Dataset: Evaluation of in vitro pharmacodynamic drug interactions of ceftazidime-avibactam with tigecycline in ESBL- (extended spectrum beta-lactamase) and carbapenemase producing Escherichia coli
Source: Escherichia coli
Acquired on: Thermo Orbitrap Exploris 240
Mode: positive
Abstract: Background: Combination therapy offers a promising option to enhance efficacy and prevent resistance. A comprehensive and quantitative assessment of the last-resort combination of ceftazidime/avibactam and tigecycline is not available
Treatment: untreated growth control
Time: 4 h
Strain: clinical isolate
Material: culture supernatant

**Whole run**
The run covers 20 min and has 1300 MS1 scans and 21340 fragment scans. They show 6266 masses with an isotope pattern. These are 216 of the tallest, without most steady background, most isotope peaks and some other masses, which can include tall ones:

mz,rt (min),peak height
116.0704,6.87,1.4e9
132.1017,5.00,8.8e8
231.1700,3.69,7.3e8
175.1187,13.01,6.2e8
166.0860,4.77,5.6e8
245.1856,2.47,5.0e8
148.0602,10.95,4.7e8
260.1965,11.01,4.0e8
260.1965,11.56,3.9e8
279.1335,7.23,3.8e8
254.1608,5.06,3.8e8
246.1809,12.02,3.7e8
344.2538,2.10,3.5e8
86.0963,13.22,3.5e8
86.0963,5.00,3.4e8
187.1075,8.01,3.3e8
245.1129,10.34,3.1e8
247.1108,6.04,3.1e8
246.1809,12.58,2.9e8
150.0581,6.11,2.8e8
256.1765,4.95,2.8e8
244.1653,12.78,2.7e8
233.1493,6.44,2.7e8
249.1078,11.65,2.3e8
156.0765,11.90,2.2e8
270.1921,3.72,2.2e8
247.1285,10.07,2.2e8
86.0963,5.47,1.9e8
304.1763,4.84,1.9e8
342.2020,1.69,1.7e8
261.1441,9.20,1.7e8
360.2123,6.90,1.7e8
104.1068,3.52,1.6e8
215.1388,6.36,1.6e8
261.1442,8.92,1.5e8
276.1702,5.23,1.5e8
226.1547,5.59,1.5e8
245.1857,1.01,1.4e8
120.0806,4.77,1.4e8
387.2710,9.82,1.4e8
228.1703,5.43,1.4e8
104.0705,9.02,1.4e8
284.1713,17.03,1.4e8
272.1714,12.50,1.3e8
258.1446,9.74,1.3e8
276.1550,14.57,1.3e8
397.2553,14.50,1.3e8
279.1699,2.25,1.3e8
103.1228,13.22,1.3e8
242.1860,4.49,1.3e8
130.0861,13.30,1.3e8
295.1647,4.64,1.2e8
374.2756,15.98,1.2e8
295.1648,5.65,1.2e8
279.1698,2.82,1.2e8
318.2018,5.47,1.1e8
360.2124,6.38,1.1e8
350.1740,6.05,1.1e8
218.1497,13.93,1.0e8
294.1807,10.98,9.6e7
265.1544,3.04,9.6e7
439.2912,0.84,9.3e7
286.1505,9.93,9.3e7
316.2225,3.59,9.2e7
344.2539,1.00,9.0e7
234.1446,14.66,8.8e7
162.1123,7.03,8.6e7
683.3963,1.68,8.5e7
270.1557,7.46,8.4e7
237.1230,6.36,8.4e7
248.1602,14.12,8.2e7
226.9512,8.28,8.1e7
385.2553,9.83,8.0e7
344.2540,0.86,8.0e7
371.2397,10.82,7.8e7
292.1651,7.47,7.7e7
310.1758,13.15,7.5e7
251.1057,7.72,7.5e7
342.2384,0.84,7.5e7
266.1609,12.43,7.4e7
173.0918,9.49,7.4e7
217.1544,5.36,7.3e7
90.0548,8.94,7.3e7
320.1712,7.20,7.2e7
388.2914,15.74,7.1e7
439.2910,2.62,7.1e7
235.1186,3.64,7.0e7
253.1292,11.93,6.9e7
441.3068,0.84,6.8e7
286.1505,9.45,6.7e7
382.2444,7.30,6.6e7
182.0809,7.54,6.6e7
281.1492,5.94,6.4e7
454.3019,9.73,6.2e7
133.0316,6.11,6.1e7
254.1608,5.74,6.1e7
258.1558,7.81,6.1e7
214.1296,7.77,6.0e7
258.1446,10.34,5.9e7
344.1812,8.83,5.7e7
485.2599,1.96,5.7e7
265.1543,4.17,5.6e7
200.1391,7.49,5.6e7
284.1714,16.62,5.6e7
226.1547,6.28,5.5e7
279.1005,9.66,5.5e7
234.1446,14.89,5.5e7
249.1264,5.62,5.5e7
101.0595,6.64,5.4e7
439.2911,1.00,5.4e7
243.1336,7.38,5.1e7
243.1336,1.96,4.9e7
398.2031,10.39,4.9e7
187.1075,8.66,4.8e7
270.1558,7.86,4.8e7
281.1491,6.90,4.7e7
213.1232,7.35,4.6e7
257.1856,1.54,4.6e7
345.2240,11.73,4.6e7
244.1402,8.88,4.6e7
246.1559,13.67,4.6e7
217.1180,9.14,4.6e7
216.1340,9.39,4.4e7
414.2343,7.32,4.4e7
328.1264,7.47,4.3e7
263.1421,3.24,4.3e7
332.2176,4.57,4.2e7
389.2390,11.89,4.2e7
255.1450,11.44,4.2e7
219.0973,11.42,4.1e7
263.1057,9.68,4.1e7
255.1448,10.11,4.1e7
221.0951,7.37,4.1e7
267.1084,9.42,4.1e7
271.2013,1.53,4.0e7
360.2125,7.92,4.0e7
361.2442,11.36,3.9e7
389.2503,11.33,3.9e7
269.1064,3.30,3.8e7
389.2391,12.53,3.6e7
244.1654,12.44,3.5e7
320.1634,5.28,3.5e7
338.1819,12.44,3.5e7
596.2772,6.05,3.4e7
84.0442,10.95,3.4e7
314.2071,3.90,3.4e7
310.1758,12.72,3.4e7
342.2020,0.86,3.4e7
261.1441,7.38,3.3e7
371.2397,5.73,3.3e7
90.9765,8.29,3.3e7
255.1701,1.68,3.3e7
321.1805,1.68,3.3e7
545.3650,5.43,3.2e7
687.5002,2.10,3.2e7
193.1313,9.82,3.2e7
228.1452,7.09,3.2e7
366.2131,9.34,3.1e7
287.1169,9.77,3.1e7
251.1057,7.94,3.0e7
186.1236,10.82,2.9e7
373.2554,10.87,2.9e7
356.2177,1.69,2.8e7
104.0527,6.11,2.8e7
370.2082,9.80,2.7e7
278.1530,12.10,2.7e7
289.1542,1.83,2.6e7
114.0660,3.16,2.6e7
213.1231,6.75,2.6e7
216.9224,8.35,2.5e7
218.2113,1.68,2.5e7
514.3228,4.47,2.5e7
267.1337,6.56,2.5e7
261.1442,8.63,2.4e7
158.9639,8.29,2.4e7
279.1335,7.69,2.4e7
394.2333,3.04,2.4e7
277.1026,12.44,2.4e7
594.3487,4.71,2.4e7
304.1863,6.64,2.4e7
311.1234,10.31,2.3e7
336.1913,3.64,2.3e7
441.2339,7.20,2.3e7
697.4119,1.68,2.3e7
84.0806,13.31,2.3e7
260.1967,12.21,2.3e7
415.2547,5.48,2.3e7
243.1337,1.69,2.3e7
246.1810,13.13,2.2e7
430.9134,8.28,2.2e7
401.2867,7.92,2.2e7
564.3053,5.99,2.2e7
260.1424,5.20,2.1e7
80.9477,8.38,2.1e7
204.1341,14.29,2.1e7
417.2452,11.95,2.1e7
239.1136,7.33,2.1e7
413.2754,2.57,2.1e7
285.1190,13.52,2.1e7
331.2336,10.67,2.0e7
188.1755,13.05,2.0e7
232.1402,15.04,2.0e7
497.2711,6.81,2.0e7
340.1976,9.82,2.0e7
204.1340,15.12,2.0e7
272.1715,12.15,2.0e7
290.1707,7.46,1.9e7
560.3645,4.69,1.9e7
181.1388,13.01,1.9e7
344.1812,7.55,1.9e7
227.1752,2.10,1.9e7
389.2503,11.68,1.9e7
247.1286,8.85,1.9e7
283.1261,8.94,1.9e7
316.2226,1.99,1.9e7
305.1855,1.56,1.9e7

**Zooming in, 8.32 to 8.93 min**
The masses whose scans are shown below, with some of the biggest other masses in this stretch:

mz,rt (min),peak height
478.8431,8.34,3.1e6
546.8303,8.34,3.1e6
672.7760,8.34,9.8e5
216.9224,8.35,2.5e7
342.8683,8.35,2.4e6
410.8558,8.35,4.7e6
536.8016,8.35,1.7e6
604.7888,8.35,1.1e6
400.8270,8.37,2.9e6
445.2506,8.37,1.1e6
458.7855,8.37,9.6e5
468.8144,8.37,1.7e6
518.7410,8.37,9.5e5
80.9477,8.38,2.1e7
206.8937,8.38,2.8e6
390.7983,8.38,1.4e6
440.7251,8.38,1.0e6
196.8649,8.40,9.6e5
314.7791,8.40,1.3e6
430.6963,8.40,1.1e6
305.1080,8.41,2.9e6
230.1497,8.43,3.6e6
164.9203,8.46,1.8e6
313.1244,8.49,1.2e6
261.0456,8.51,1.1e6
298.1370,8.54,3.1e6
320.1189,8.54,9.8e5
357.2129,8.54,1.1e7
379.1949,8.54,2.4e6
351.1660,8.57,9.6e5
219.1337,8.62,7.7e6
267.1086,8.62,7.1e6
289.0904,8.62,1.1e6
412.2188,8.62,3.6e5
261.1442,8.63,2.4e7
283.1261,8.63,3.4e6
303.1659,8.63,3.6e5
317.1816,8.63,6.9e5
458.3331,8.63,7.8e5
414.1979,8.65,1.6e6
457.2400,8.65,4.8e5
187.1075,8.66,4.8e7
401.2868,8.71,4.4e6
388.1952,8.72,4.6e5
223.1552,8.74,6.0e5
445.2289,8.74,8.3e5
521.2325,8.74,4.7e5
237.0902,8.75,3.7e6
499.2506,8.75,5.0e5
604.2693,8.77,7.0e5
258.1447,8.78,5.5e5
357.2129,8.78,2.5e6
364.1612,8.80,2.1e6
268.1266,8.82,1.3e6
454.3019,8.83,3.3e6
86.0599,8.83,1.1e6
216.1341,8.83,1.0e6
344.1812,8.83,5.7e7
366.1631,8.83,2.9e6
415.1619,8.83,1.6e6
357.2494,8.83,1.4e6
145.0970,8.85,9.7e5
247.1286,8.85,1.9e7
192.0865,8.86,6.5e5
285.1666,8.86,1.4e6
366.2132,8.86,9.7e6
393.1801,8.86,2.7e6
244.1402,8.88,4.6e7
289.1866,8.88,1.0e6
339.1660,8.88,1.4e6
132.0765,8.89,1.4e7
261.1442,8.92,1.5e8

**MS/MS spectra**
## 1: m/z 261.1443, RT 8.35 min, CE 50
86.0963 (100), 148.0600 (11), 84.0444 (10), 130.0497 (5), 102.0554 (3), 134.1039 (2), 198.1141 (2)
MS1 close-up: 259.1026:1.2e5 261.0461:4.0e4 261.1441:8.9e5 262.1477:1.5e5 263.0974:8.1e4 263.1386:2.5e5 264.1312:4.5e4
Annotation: [M+H]+ of C11H20N2O5; probably Leu-Glu, CC(C)CC(N)C(=O)NC(CCC(=O)O)C(=O)O or a near isomer. Class: Carboxylic acids and derivatives.
Peaks:
84.0444 C4H6NO+
86.0963 C5H12N+
130.0497 C5H8NO3+
148.0600 C5H10NO4+

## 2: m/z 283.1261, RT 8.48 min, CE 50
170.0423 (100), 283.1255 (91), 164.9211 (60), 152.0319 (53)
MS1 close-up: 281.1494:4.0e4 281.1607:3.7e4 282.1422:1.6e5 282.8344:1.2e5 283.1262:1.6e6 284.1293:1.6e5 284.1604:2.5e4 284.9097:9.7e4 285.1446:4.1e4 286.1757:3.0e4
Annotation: Appears at about the same time as scan 1, and together they fit one molecule, C11H20N2O5, as [M+H]+ there and [M+Na]+ here. The ion is then C11H20N2NaO5+.
Peaks:
152.0319 C5H7NNaO3+
170.0423 C5H9NNaO4+
283.1255 C11H20N2NaO5+ precursor
Chance of each structure for C11H20N2O5 [M+Na]+:
Leu-Glu, CC(C)CC(N)C(=O)NC(CCC(=O)O)C(=O)O: 0.08
Isoleucylglutamate, CCC(C)C(N)C(=O)NC(CCC(=O)O)C(=O)O: 0.04
other: 0.88

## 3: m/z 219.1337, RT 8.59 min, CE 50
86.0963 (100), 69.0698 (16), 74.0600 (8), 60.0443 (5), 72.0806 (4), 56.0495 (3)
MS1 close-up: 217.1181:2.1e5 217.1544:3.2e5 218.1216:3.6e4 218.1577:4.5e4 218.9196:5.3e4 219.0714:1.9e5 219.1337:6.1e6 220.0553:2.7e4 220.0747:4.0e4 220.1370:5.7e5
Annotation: C9H19N2O4+; most likely C9H18N2O4 as [M+H]+. No structure assigned. Class: Carboxylic acids and derivatives.
Peaks:
60.0443 C2H6NO+
69.0698 C5H9+
72.0806 C4H10N+
74.0600 C3H8NO+
86.0963 C5H12N+
Chance of each structure for C9H18N2O4 [M+H]+:
isoleucylserine, CCC(C)C(N)C(=O)NC(CO)C(=O)O: 0.26
Leu-Ser, CC(C)CC(N)C(=O)NC(CO)C(=O)O: 0.06
other: 0.68

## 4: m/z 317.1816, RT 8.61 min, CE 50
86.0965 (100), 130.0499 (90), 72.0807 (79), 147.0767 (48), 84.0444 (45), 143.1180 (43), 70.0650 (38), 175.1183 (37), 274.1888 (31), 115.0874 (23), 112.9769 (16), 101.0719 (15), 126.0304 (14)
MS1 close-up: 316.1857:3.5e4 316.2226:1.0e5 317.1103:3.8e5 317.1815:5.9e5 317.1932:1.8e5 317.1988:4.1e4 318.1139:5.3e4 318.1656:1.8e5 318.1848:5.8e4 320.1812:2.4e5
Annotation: C13H25N4O5+; most likely C13H24N4O5 as [M+H]+. No structure assigned.
Peaks:
70.0650 C4H8N+
72.0807 C4H10N+
84.0444 C4H6NO+
86.0965 C5H12N+
115.0874 C5H11N2O+
126.0304 C4H4N3O2+
130.0499 C5H8NO3+
143.1180 C7H15N2O+
147.0767 C5H11N2O3+
175.1183 C6H15N4O2+

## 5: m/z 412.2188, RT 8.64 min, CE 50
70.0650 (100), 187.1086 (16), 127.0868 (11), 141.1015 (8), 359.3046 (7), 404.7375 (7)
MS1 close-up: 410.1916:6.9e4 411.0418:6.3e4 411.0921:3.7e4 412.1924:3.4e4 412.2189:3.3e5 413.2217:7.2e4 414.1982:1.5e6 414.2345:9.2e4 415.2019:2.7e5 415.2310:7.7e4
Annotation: C18H30N5O6+; most likely C18H29N5O6 as [M+H]+. No structure assigned. Class: Polypeptides.
Peaks:
70.0650 C4H8N+
127.0868 C6H11N2O+
141.1015 C7H13N2O+
Chance of each structure for C18H29N5O6 [M+H]+:
CC(NC(=O)C1CCCN1C(=O)CNC(=O)C(C)NC(=O)C1CCCN1)C(=O)O (in silico): 0.13
CC(N)C(=O)N1CCCC1C(=O)NCC(=O)N1CCCC1C(=O)NC(C)C(=O)O (in silico): 0.03
other: 0.84

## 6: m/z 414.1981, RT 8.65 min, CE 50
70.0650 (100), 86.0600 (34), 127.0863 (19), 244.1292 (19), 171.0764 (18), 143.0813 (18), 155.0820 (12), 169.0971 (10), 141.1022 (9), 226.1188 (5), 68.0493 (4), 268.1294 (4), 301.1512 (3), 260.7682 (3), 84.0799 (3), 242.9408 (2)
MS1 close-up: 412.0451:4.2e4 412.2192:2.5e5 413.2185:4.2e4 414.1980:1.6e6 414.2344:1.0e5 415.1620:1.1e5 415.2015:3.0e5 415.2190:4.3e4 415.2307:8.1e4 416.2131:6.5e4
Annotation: C17H28N5O7+; most likely C17H27N5O7 as [M+H]+. No structure assigned. Class: Polypeptides.
Peaks:
68.0493 C4H6N+
70.0650 C4H8N+
86.0600 C4H8NO+
127.0863 C6H11N2O+
141.1022 C7H13N2O+
143.0813 C6H11N2O2+
155.0820 C7H11N2O2+
169.0971 C8H13N2O2+
171.0764 C7H11N2O3+
226.1188 C10H16N3O3+
244.1292 C10H18N3O4+
Chance of each structure for C17H27N5O7 [M+H]+:
CC(NC(=O)C1CCCN1C(=O)CNC(=O)C1CC(O)CN1)C(=O)NCC(=O)O (in silico): 0.17
other: 0.83

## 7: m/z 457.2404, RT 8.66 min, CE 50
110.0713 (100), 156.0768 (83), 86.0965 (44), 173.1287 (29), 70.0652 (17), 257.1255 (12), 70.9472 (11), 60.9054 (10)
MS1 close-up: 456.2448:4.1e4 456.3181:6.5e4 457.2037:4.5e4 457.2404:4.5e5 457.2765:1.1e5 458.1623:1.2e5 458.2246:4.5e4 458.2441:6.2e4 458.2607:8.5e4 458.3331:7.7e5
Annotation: C19H33N6O7+; most likely C19H32N6O7 as [M+H]+. No structure assigned. Class: Polypeptides.
Peaks:
70.0652 C4H8N+
86.0965 C5H12N+
110.0713 C5H8N3+
156.0768 C6H10N3O2+
173.1287 C8H17N2O2+
257.1255 C12H19NO5+•
Chance of each structure for C19H32N6O7 [M+H]+:
CC(C)CC(NC(=O)C(N)CO)C(=O)NC(C(=O)NC(Cc1cnc[nH]1)C(=O)O)C(C)O (in silico): 0.07
CCC(C)C(NC(=O)C(N)CO)C(=O)NC(C(=O)NC(Cc1cnc[nH]1)C(=O)O)C(C)O (in silico): 0.06
other: 0.87

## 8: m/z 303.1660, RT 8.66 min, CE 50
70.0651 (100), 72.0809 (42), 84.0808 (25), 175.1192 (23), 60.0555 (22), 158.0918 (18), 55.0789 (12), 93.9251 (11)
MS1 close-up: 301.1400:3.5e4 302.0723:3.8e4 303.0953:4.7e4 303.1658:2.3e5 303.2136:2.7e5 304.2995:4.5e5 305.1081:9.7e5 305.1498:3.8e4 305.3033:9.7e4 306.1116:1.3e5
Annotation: Tentative composition C12H23N4O5+. Another ion of the same compound would help confirm this. The spectrum may be mixed.
Peaks:
70.0651 C4H8N+
72.0809 C4H10N+
84.0808 C5H10N+
158.0918 C6H12N3O2+
175.1192 C6H15N4O2+

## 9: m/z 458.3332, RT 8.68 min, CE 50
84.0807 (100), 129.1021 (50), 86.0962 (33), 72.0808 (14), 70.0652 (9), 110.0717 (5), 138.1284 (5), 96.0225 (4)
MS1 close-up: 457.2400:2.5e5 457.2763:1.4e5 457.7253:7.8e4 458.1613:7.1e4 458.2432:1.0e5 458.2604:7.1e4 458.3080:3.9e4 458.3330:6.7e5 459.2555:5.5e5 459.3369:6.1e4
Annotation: Composition C22H44N5O5+; not identified further. Class: Polypeptides.
Peaks:
70.0652 C4H8N+
72.0808 C4H10N+
84.0807 C5H10N+
86.0962 C5H12N+
110.0717 C5H8N3+
129.1021 C6H13N2O+
138.1284 C9H16N+

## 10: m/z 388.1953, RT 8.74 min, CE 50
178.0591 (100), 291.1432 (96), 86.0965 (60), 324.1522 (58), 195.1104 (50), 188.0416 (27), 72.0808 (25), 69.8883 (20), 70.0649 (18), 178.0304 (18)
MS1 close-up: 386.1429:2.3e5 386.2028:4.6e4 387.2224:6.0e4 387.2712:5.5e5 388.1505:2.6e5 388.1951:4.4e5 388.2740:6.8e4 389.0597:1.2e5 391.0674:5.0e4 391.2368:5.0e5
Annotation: C17H27N5NaO4+; most likely C17H27N5O4 as [M+Na]+. No structure assigned.
Peaks:
70.0649 C4H8N+
72.0808 C4H10N+
86.0965 C5H12N+
178.0591 C6H9N3NaO2+
195.1104 C8H16N2NaO2+
291.1432 C12H20N4NaO3+ loss of C5H7NO
Chance of each structure for C17H27N5O4 [M+Na]+:
CCC(C)C(N)C(=O)NC(Cc1cnc[nH]1)C(=O)N1CCCC1C(=O)O: 0.16
CC(C)CC(N)C(=O)NC(Cc1cnc[nH]1)C(=O)N1CCCC1C(=O)O: 0.06
other: 0.78

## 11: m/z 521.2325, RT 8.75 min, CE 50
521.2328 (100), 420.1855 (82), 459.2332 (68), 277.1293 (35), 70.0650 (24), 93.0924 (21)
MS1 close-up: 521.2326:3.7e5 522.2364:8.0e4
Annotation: C21H34N6NaO8+; most likely C21H34N6O8 as [M+Na]+. No structure assigned. Class: Polypeptides. Another ion of the same compound would help confirm this.
Peaks:
70.0650 C4H8N+
277.1293 C13H17N4O3+
420.1855 C17H27N5NaO6+
459.2332 C20H32N6NaO5+ loss of CH2O3
521.2328 C21H34N6NaO8+ precursor

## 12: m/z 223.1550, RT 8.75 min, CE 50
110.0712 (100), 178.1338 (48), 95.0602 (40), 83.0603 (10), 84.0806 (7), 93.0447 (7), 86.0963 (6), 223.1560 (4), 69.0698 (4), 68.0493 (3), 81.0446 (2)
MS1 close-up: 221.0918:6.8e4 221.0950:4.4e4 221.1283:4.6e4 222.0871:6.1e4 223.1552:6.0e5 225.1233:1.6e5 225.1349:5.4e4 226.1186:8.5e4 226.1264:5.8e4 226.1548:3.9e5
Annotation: Composition C11H19N4O+; not identified further. Class: Carboxylic acids and derivatives.
Peaks:
83.0603 C4H7N2+
84.0806 C5H10N+
86.0963 C5H12N+
93.0447 C5H5N2+
95.0602 C5H7N2+
110.0712 C5H8N3+
178.1338 C10H16N3+ loss of CH3NO
223.1560 C11H19N4O+ precursor

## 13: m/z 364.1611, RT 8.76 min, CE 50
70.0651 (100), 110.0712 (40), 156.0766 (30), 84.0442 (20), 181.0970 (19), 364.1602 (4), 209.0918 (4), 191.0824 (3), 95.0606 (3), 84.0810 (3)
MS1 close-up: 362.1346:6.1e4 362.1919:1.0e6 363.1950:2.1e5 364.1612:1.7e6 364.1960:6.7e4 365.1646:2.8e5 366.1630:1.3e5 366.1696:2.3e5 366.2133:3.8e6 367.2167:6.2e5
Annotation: C16H22N5O5+; most likely C16H21N5O5 as [M+H]+. No structure assigned.
Peaks:
70.0651 C4H8N+
84.0442 C4H6NO+
110.0712 C5H8N3+
156.0766 C6H10N3O2+
181.0970 C9H13N2O2+
364.1602 C16H22N5O5+ precursor
Chance of each structure:
O=C1CCC(C(=O)N2CCCC2C(=O)NC(Cc2cnc[nH]2)C(=O)O)N1 as [M+H]+ (in silico): 0.17
NC(CCC(=O)O)C(=O)N1CCCC1C(=O)NC(Cc1cnc[nH]1)C(=O)O as [M+H-H2O]+: 0.08
O=C1CCC(C(=O)NC(CC2C=NC=N2)C(=O)N2CCCC2C(=O)O)N1 as [M+H]+: 0.03
other: 0.72

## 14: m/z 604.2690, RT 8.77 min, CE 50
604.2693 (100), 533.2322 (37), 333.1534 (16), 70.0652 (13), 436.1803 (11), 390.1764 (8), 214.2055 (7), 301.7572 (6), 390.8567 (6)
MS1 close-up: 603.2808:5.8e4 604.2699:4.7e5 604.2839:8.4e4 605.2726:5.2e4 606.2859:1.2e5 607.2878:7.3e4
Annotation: C25H39N7NaO9+; most likely C25H39N7O9 as [M+Na]+. No structure assigned. Class: Polypeptides.
Peaks:
70.0652 C4H8N+
436.1803 C17H27N5NaO7+
533.2322 C22H34N6NaO8+ loss of C3H5NO
604.2693 C25H39N7NaO9+ precursor

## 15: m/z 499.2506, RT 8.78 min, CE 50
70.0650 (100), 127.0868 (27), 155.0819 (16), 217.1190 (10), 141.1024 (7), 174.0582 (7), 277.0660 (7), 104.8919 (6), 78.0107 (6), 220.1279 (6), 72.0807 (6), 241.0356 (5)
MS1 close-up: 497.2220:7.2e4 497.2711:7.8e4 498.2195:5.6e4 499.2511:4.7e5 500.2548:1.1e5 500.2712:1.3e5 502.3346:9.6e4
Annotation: Appears at about the same time as scan 11, and the two masses fit one molecule, C21H34N6O8, as [M+Na]+ there and [M+H]+ here. So this ion is probably C21H35N6O8+.
Peaks:
70.0650 C4H8N+
72.0807 C4H10N+
127.0868 C6H11N2O+
141.1024 C7H13N2O+
155.0819 C7H11N2O2+
277.0660 C9H13N2O8+

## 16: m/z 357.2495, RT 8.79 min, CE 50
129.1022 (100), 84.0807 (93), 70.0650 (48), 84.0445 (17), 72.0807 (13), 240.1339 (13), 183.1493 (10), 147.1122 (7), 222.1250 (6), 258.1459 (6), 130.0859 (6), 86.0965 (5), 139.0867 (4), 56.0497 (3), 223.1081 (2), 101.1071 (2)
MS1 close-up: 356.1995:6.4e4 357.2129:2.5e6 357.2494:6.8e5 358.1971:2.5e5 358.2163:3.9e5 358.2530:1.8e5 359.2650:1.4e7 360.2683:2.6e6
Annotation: C17H33N4O4+; most likely C17H32N4O4 as [M+H]+. No structure assigned.
Peaks:
70.0650 C4H8N+
72.0807 C4H10N+
84.0445 C4H6NO+
84.0807 C5H10N+
86.0965 C5H12N+
129.1022 C6H13N2O+
130.0859 C6H12NO2+
147.1122 C6H15N2O2+
183.1493 C10H19N2O+
240.1339 C11H18N3O3+

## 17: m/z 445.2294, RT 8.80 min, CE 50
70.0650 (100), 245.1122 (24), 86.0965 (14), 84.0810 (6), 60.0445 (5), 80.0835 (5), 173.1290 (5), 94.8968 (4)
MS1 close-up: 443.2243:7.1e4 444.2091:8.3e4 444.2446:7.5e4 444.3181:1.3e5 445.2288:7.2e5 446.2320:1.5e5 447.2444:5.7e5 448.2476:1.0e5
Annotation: C19H33N4O8+; most likely C19H32N4O8 as [M+H]+. No structure assigned. Class: Polypeptides.
Peaks:
60.0445 C2H6NO+
70.0650 C4H8N+
84.0810 C5H10N+
86.0965 C5H12N+
173.1290 C8H17N2O2+
245.1122 C10H17N2O5+

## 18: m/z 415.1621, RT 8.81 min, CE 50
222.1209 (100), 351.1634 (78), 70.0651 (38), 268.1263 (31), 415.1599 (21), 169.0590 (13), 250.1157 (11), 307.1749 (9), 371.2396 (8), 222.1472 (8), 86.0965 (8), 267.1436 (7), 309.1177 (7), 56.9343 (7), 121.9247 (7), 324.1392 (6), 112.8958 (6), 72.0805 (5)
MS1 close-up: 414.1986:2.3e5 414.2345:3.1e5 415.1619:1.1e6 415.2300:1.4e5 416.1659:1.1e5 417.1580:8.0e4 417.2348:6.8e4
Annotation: C15H28N4NaO6S+; most likely C15H28N4O6S as [M+Na]+. No structure assigned.
Peaks:
70.0651 C4H8N+
72.0805 C4H10N+
86.0965 C5H12N+
169.0590 C5H10N2NaO3+
222.1209 C9H17N3NaO2+
250.1157 C10H17N3NaO3+
268.1263 C10H19N3NaO4+
351.1634 C14H24N4NaO5+ loss of CH4OS
415.1599 C15H28N4NaO6S+ precursor

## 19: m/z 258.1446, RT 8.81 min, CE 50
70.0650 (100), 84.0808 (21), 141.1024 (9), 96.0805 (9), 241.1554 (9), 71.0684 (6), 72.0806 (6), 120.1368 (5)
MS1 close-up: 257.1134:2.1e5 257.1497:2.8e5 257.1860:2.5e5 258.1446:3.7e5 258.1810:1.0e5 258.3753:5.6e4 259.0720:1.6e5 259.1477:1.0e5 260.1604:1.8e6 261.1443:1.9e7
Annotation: C11H20N3O4+; most likely C11H19N3O4 as [M+H]+. No structure assigned. Class: Carboxylic acids and derivatives.
Peaks:
70.0650 C4H8N+
72.0806 C4H10N+
84.0808 C5H10N+
96.0805 C6H10N+
141.1024 C7H13N2O+
Chance of each structure for C11H19N3O4 [M+H]+:
Pro-Ala-Ala, CC(NC(=O)C(C)NC(=O)C1CCCN1)C(=O)O: 0.34
other: 0.66

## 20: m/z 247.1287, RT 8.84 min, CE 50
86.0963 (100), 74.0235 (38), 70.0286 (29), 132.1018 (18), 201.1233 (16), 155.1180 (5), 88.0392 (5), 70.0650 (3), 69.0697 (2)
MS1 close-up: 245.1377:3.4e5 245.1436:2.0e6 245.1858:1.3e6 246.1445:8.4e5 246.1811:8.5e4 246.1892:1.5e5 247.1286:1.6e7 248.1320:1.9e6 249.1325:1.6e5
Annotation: C10H19N2O5+; most likely C10H18N2O5 as [M+H]+. No structure assigned.
Peaks:
70.0286 C3H4NO+
74.0235 C2H4NO2+
86.0963 C5H12N+
88.0392 C3H6NO2+
132.1018 C6H14NO2+
155.1180 C8H15N2O+ loss of C2H4O4
201.1233 C9H17N2O3+ loss of CH2O2
Chance of each structure for C10H18N2O5 [M+H]+:
beta-Aspartylleucine, CC(C)CC(NC(=O)CC(N)C(=O)O)C(=O)O: 0.43
Asp-Ile, CCC(C)C(NC(=O)C(N)CC(=O)O)C(=O)O: 0.03
other: 0.54

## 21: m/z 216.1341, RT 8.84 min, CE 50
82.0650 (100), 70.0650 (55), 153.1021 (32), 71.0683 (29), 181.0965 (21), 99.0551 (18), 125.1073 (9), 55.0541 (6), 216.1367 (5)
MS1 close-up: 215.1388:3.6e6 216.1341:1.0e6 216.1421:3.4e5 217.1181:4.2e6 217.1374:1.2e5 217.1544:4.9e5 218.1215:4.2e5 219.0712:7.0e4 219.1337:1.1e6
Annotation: Composition C9H18N3O3+; not identified further. Class: Carboxylic acids and derivatives.
Peaks:
55.0541 C4H7+
70.0650 C4H8N+
82.0650 C5H8N+
99.0551 C4H7N2O+
125.1073 C7H13N2+ loss of C2H5NO3
153.1021 C8H13N2O+ loss of CH5NO2
181.0965 C9H13N2O2+ loss of H2O + NH3

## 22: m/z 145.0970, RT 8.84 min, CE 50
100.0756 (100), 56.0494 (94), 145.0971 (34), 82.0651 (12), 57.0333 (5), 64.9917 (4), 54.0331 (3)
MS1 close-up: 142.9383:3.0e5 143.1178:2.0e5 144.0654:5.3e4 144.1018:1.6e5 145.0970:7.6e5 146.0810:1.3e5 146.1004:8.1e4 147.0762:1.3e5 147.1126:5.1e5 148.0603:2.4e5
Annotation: Composition C6H13N2O2+; not identified further.
Peaks:
56.0494 C3H6N+ loss of C3H7NO2
57.0333 C3H5O+ loss of C3H8N2O
82.0651 C5H8N+ loss of CH5NO2
100.0756 C5H10NO+ loss of CH3NO
145.0971 C6H13N2O2+ precursor

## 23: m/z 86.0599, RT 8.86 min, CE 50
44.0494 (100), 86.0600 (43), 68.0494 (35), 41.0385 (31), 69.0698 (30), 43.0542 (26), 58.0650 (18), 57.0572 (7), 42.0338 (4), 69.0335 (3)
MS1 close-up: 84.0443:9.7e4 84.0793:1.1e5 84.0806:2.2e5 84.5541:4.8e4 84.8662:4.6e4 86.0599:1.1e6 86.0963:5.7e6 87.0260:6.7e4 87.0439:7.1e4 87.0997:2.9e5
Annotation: Composition C4H8NO+; not identified further. Possibly formed in the source.
Peaks:
41.0385 C3H5+ loss of CH3NO
42.0338 C2H4N+ loss of C2H4O
43.0542 C3H7+ loss of HNCO
44.0494 C2H6N+ loss of C2H2O
58.0650 C3H8N+ loss of CO
68.0494 C4H6N+ loss of H2O
86.0600 C4H8NO+ precursor

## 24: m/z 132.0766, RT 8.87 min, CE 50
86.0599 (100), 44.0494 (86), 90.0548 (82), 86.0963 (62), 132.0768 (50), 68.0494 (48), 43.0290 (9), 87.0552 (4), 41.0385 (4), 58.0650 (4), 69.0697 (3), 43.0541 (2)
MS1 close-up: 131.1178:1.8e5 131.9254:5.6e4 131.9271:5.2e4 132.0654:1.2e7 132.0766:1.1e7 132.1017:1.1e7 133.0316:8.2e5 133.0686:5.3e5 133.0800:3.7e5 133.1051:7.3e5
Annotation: Tentative: Creatine (C4H9N3O2, [M+H]+), CN(CC(=O)O)C(=N)N, or a close isomer.
Peaks:
58.0650 C3H8N+ loss of CH2N2O2
87.0552 C3H7N2O+ loss of CH3NO
90.0548 C3H8NO2+ loss of CH2N2
132.0768 C4H10N3O2+ precursor

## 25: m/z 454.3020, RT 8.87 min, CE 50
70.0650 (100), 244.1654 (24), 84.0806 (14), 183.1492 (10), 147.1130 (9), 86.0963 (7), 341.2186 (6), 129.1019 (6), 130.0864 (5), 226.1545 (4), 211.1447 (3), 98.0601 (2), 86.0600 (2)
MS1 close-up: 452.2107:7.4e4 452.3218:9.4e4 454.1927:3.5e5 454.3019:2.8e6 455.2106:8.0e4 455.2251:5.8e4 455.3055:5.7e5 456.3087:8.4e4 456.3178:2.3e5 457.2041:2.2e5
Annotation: C22H40N5O5+; most likely C22H39N5O5 as [M+H]+. No structure assigned. Class: Polypeptides.
Peaks:
70.0650 C4H8N+
84.0806 C5H10N+
86.0963 C5H12N+
129.1019 C6H13N2O+
130.0864 C6H12NO2+
147.1130 C6H15N2O2+
183.1492 C10H19N2O+
226.1545 C11H20N3O2+
244.1654 C11H22N3O3+
341.2186 C16H29N4O4+
Chance of each structure for C22H39N5O5 [M+H]+:
CCC(C)C(N)C(=O)N1CCCC1C(=O)N1CCCC1C(=O)NC(CCCCN)C(=O)O (in silico): 0.20
other: 0.80

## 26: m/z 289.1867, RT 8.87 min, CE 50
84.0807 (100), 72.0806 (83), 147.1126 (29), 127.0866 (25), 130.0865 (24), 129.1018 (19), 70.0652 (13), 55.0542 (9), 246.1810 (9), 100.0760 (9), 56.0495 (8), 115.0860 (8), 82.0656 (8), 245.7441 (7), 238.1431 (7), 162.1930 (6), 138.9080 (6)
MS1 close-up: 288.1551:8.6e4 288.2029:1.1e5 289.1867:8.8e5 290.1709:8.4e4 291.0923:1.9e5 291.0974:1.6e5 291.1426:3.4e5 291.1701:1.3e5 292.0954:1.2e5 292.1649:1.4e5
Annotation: C12H25N4O4+; most likely C12H24N4O4 as [M+H]+. No structure assigned. Class: Carboxylic acids and derivatives.
Peaks:
55.0542 C4H7+
56.0495 C3H6N+
70.0652 C4H8N+
72.0806 C4H10N+
82.0656 C5H8N+
84.0807 C5H10N+
100.0760 C5H10NO+
115.0860 C5H11N2O+
127.0866 C6H11N2O+
129.1018 C6H13N2O+
130.0865 C6H12NO2+
147.1126 C6H15N2O2+
246.1810 C11H24N3O3+ loss of HNCO
Chance of each structure for C12H24N4O4 [M+H]+:
CC(C)C(NC(N)=O)C(=O)NC(CCCCN)C(=O)O (in silico): 0.15
other: 0.85

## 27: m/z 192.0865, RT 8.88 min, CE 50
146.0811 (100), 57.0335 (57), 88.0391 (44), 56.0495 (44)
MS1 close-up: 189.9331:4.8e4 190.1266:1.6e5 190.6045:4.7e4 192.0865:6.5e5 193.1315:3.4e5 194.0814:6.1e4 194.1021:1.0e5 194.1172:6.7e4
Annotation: C7H14NO5+; most likely C7H13NO5 as [M+H]+. No structure assigned. Class: Carboxylic acids and derivatives.
Peaks:
56.0495 C3H6N+
57.0335 C3H5O+
88.0391 C3H6NO2+
146.0811 C6H12NO3+ loss of CH2O2
Chance of each structure for C7H13NO5 [M+H]+:
CC1(C(=O)O)NC(CO)(CO)CO1: 0.34
other: 0.66

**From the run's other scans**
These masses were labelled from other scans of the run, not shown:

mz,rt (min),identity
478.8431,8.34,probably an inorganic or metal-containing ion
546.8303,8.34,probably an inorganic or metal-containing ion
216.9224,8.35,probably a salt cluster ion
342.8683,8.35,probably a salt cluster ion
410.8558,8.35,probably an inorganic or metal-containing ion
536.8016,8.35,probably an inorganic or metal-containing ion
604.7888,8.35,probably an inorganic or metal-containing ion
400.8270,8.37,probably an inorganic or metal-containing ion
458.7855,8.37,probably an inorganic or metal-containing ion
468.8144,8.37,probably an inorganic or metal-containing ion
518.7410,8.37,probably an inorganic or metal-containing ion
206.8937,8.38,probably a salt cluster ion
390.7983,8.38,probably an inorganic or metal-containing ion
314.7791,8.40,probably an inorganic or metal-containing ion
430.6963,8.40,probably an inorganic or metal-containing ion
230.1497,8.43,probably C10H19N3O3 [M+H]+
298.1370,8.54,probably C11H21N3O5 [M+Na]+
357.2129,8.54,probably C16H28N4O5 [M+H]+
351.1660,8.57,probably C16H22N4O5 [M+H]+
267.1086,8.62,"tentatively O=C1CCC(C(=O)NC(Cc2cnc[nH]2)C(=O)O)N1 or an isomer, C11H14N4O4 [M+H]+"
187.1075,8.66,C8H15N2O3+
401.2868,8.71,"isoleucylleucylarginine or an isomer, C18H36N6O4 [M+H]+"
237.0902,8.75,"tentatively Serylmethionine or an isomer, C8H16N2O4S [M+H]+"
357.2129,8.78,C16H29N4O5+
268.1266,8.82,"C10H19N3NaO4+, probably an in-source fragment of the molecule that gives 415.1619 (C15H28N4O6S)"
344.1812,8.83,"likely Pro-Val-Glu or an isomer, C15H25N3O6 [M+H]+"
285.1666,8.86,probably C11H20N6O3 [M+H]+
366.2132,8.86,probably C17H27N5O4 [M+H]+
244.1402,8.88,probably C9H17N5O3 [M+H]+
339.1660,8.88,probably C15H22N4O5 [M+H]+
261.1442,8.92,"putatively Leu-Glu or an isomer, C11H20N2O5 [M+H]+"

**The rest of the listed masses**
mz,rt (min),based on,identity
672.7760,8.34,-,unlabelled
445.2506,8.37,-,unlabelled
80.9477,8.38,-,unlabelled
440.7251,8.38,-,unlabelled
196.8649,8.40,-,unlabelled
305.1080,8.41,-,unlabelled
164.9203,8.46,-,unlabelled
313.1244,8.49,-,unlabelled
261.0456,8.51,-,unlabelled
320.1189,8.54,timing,probably [M+2Na-H]+ of the molecule that gives 298.1370 (C11H21N3O5)
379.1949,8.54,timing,probably [M+Na]+ of the molecule that gives 357.2129 (C16H28N4O5)
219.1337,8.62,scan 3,probably C9H18N2O4 [M+H]+
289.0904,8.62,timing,probably [M+Na]+ of the molecule that gives 267.1086 (tentatively O=C1CCC(C(=O)NC(Cc2cnc[nH]2)C(=O)O)N1 or an isomer)
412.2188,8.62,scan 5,probably C18H29N5O6 [M+H]+
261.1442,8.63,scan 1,"likely Leu-Glu or an isomer, C11H20N2O5 [M+H]+"
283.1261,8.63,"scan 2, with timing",probably [M+Na]+ of the molecule that gives 261.1442 (likely Leu-Glu or an isomer)
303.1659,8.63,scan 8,tentatively C12H23N4O5+ (the spectrum may be mixed)
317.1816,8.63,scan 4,probably C13H24N4O5 [M+H]+
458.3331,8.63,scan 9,C22H44N5O5+
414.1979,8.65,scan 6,probably C17H27N5O7 [M+H]+
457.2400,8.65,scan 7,probably C19H32N6O7 [M+H]+
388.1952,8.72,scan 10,probably C17H27N5O4 [M+Na]+
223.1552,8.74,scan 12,C11H19N4O+
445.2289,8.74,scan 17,probably C19H32N4O8 [M+H]+
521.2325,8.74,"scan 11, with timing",probably [M+Na]+ of the molecule that gives 499.2506 (C21H34N6O8)
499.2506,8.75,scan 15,probably C21H34N6O8 [M+H]+
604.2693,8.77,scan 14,probably C25H39N7O9 [M+Na]+
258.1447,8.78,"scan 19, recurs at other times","probably C11H19N3O4 [M+H]+ (perhaps background, or a peak's tail)"
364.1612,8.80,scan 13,probably C16H21N5O5 [M+H]+
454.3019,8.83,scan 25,probably C22H39N5O5 [M+H]+
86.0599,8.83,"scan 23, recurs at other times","C4H8NO+ (perhaps background, or a peak's tail)"
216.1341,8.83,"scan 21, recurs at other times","C9H18N3O3+ (perhaps background, or a peak's tail)"
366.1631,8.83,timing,probably [M+Na]+ of the molecule that gives 344.1812 (likely Pro-Val-Glu or an isomer)
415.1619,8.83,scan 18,probably C15H28N4O6S [M+Na]+
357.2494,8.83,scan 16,probably C17H32N4O4 [M+H]+
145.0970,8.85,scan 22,C6H13N2O2+
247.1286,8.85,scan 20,probably C10H18N2O5 [M+H]+
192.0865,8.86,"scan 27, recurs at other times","probably C7H13NO5 [M+H]+ (perhaps background, or a peak's tail)"
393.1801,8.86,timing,probably [M+H]+ of the molecule that gives 415.1619 (C15H28N4O6S)
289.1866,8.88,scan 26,probably C12H24N4O4 [M+H]+
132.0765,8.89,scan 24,"tentatively Creatine or an isomer, C4H9N3O2 [M+H]+"

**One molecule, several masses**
- At 8.54 min, 2 masses probably come from one molecule, C16H28N4O5: 357.2129 [M+H]+ and 379.1949 [M+Na]+.
- At 8.54 min, 2 masses probably come from one molecule, C11H21N3O5: 298.1370 [M+Na]+ and 320.1189 [M+2Na-H]+.
- At 8.62 min, 2 masses probably come from one molecule, tentatively O=C1CCC(C(=O)NC(Cc2cnc[nH]2)C(=O)O)N1 or an isomer (C11H14N4O4): 267.1086 [M+H]+ and 289.0904 [M+Na]+.
- At 8.63 min, 2 masses probably come from one molecule, likely Leu-Glu or an isomer (C11H20N2O5): 261.1442 [M+H]+ and 283.1261 [M+Na]+.
- At 8.75 min, 2 masses probably come from one molecule, C21H34N6O8: 499.2506 [M+H]+ and 521.2325 [M+Na]+.
- At 8.83 min, 2 masses probably come from one molecule, likely Pro-Val-Glu or an isomer (C15H25N3O6): 344.1812 [M+H]+ and 366.1631 [M+Na]+.
- At 8.83 min, 3 masses probably come from one molecule, C15H28N4O6S: 415.1619 [M+Na]+, 393.1801 [M+H]+ and 268.1266 fragment.